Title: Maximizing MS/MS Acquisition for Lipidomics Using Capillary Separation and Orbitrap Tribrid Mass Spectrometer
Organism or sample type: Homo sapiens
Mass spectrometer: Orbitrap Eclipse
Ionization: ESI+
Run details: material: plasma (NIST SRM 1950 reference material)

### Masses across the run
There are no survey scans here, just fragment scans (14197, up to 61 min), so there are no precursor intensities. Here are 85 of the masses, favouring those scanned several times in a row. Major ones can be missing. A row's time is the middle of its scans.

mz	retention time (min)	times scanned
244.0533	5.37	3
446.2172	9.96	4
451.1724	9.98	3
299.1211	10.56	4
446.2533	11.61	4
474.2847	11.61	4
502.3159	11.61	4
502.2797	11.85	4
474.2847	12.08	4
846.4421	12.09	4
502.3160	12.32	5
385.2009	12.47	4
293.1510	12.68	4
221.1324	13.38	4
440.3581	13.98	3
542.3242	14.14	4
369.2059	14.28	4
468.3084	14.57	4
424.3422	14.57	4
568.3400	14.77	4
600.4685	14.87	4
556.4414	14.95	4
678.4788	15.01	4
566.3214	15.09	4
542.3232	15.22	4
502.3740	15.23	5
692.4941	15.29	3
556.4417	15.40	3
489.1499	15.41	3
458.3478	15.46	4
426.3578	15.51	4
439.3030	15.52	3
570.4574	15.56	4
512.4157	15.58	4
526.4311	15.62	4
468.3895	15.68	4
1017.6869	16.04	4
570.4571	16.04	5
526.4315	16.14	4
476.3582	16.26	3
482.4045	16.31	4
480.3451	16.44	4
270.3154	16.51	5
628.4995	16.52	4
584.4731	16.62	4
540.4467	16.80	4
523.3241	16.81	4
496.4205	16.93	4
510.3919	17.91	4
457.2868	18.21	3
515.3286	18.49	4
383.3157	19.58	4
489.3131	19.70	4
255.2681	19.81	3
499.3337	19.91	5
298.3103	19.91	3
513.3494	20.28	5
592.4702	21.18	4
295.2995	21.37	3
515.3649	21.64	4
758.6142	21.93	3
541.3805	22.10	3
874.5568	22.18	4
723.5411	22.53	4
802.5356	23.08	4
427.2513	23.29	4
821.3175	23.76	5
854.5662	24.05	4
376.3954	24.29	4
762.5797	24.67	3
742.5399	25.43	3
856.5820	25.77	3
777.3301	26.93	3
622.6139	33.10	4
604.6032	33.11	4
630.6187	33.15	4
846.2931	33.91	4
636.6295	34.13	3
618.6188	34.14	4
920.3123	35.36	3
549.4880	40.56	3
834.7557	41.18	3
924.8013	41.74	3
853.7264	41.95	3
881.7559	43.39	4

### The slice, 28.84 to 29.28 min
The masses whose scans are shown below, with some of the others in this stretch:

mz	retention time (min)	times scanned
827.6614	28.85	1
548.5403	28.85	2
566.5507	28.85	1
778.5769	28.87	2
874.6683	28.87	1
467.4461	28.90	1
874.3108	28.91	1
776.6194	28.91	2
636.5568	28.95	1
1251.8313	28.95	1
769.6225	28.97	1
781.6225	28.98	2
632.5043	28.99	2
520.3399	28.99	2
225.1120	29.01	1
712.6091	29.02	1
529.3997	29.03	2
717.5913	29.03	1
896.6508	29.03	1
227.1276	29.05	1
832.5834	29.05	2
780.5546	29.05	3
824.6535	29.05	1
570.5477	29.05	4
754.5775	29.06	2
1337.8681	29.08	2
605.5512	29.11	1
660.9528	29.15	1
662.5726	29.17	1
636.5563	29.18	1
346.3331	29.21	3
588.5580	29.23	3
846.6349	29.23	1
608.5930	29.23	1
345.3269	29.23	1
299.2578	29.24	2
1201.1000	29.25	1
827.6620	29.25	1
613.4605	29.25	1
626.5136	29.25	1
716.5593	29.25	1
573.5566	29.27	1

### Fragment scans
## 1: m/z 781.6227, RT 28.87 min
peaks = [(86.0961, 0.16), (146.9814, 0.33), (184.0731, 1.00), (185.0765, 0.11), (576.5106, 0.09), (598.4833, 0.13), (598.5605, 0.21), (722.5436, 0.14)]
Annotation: Probably SM 40:4;O2, C45H85N2O6P, as [M+H]+. (p = 0.88)

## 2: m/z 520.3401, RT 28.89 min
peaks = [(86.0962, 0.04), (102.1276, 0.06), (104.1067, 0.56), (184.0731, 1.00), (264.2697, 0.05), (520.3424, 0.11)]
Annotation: Fragment formulas: 184.0731 C5H15NO4P+, 104.1067 C5H14NO+. Fragments are those of a lysophosphatidylcholine. Mass fits LPC 18:2, C26H50NO7P, as [M+H]+. The chain is known only by its carbons and double bonds.

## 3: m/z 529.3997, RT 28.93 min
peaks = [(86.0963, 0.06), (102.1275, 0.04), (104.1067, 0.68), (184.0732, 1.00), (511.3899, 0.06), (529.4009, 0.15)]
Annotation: Precursor ion composition C32H53N2O4+; no structure assigned.

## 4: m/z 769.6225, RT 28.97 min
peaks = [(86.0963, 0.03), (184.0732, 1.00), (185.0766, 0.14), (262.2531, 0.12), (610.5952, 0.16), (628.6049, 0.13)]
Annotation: Assigned ions: 262.2531 C18H32N+, 184.0732 C5H15NO4P+. Composition C44H86N2O6P+; not identified further. (p = 0.96)

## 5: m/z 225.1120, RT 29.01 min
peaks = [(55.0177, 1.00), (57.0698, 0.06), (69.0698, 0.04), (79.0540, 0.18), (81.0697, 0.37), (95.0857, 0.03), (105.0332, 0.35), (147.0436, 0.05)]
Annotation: Fragments: 147.0436 C9H7O2+, 105.0332 C7H5O+, 81.0697 C6H9+, 79.0540 C6H7+, 57.0698 C4H9+, 55.0177 C3H3O+. Ion C12H17O4+, likely [M+H]+ of C12H16O4; structure open. (p = 0.93).
Candidates for C12H16O4 [M+H]+, with the chance of each:
- (2-prop-2-enoyloxycyclohexyl) prop-2-enoate, C=CC(=O)OC1CCCCC1OC(=O)C=C, p=0.10
- (4-prop-2-enoyloxycyclohexyl) prop-2-enoate, C=CC(=O)OC1CCC(OC(=O)C=C)CC1, p=0.08
- (3-prop-2-enoyloxycyclohexyl) prop-2-enoate, C=CC(=O)OC1CCCC(OC(=O)C=C)C1, p=0.03
- other, p=0.79

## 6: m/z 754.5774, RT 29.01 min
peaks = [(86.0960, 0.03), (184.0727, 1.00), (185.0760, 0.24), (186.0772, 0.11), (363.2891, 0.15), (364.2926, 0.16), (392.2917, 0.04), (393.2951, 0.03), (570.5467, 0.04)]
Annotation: Fragment formulas: 392.2917 C20H43NO4P+, 363.2891 C23H39O3+, 184.0727 C5H15NO4P+. Level 4: C43H81NO7P+.

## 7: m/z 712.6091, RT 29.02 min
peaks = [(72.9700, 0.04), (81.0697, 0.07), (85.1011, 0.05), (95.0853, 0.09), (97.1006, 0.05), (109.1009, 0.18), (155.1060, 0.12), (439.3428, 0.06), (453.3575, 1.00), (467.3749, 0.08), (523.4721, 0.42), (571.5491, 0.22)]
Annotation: Fragment formulas: 523.4721 C33H63O4+, 453.3575 C27H49O5+. Tentative composition C42H82NO7+.

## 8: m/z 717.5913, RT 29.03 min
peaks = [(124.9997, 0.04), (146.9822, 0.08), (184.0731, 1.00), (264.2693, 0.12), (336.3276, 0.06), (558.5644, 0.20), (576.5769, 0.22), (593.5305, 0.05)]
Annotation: Composition C40H82N2O6P+; not identified further. (p = 0.99) Class: Organic phosphoric acids and derivatives.

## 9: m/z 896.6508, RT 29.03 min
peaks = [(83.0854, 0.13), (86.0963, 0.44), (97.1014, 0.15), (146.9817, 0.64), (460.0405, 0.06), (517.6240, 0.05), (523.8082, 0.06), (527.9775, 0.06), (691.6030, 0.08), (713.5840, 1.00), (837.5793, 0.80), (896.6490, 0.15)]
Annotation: Fragment formulas: 146.9817 C2H5NaO4P+, 97.1014 C7H13+, 86.0963 C5H12N+, 83.0854 C6H11+. Ion C52H92NNaO7P+, likely [M+Na]+ of C52H92NO7P; structure open. (p = 0.90) Class: Glycerophospholipids.

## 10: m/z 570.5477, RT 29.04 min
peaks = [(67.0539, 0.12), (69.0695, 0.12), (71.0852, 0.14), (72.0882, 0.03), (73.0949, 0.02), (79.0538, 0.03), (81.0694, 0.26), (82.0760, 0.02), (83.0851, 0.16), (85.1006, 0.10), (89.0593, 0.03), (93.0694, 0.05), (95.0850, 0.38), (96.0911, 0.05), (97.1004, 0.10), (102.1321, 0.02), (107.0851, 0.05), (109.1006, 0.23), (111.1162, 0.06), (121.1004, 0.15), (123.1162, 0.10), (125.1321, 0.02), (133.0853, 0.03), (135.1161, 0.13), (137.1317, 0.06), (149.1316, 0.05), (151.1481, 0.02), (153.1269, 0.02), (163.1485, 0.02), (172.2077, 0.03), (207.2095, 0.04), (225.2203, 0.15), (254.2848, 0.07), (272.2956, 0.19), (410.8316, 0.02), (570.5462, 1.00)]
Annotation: Formula candidates: C35H72NO4+, score 0.41. Low-mass fragments fit 121.1004 C9H13+, 109.1006 C8H13+, 95.0850 C7H11+, 83.0851 C6H11+, 81.0694 C6H9+.

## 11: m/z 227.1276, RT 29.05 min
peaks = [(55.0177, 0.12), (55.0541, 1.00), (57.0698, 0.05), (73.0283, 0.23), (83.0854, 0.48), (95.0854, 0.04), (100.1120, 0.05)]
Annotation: Assigned ions: 83.0854 C6H11+, 73.0283 C3H5O2+, 55.0541 C4H7+. Composition C12H19O4+; not identified further. (p = 1.00)

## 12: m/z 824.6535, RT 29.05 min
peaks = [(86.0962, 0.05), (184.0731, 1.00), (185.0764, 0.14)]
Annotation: Fragment formulas: 184.0731 C5H15NO4P+, 86.0962 C5H12N+. ether phosphatidylcholine; PC O-40:4; C48H90NO7P; [M+H]+.

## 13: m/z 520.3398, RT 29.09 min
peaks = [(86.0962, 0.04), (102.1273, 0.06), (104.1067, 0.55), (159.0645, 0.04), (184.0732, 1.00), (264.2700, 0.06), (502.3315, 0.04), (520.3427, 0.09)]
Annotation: [M+H]+ of LPC 18:2, C26H50NO7P (rule-based lipid annotation). The chain is known only by its carbons and double bonds.

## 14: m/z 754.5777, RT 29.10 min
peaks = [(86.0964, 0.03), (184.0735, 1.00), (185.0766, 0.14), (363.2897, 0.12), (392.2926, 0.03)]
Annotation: Fragment formulas: 363.2897 C23H39O3+, 184.0735 C5H15NO4P+. Precursor ion composition C43H81NO7P+; no structure assigned.

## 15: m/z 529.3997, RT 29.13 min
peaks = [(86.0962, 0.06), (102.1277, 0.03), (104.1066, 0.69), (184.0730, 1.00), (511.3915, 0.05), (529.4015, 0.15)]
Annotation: Fragments: 104.1066 C5H14NO+, 86.0962 C5H12N+. Precursor ion composition C32H53N2O4+; no structure assigned.

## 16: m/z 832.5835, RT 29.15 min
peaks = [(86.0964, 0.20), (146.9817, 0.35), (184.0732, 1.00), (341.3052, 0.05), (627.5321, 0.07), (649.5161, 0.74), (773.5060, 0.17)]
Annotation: Peaks explained: 773.5060 C43H75NaO8P+, 341.3052 C21H41O3+, 146.9817 C2H5NaO4P+, 86.0964 C5H12N+. Composition C46H84NNaO8P+; not identified further. (p = 0.97) Class: Glycerophospholipids.

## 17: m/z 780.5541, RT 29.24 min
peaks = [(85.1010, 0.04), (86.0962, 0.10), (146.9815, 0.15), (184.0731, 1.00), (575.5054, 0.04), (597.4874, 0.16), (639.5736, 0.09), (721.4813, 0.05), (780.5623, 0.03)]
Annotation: Peaks explained: 597.4874 C39H65O4+, 184.0731 C5H15NO4P+, 86.0962 C5H12N+. Probably PC 36:5, C44H78NO8P, as [M+H]+. (p = 0.81)

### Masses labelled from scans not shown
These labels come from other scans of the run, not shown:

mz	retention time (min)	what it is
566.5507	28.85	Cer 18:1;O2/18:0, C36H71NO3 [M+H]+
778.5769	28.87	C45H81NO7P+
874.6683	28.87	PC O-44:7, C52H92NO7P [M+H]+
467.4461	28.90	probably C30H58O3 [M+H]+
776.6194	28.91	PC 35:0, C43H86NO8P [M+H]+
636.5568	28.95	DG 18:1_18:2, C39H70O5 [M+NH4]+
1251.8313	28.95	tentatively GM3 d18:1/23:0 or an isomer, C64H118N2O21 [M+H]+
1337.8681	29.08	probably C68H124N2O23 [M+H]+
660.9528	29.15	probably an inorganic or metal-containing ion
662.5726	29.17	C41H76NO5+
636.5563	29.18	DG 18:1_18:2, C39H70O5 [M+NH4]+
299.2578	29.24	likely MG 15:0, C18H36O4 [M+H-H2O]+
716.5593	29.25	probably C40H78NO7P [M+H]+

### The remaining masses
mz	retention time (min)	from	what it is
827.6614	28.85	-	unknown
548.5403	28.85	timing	probably [M+H-H2O]+ of the molecule that gives 566.5507 (Cer 18:1;O2/18:0)
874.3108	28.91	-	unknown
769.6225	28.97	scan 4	C44H86N2O6P+
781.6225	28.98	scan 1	likely SM 40:4;O2, C45H85N2O6P [M+H]+
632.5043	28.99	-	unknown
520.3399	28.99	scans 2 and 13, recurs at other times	LPC 18:2, C26H50NO7P [M+H]+ (perhaps background, or a peak's tail)
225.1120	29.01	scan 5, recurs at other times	probably C12H16O4 [M+H]+ (perhaps background, or a peak's tail)
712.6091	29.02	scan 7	tentatively C42H82NO7+
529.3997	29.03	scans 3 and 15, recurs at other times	C32H53N2O4+ (perhaps background, or a peak's tail)
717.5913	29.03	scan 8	C40H82N2O6P+
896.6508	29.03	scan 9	probably C52H92NO7P [M+Na]+
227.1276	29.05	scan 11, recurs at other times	C12H19O4+ (perhaps background, or a peak's tail)
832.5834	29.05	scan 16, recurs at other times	C46H84NNaO8P+ (perhaps background, or a peak's tail)
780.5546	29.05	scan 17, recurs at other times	likely PC 36:5, C44H78NO8P [M+H]+ (perhaps background, or a peak's tail)
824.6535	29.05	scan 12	PC O-40:4, C48H90NO7P [M+H]+
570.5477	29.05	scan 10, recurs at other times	unknown (perhaps background, or a peak's tail)
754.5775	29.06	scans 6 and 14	C43H81NO7P+
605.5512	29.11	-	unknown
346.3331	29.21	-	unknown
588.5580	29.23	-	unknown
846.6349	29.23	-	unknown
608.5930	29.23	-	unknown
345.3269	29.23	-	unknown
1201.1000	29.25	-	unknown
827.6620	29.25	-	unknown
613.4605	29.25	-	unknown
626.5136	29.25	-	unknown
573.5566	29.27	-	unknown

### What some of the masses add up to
- At 28.85 min, 2 masses probably come from one molecule, Cer 18:1;O2/18:0 (C36H71NO3): 566.5507 [M+H]+ and 548.5403 [M+H-H2O]+.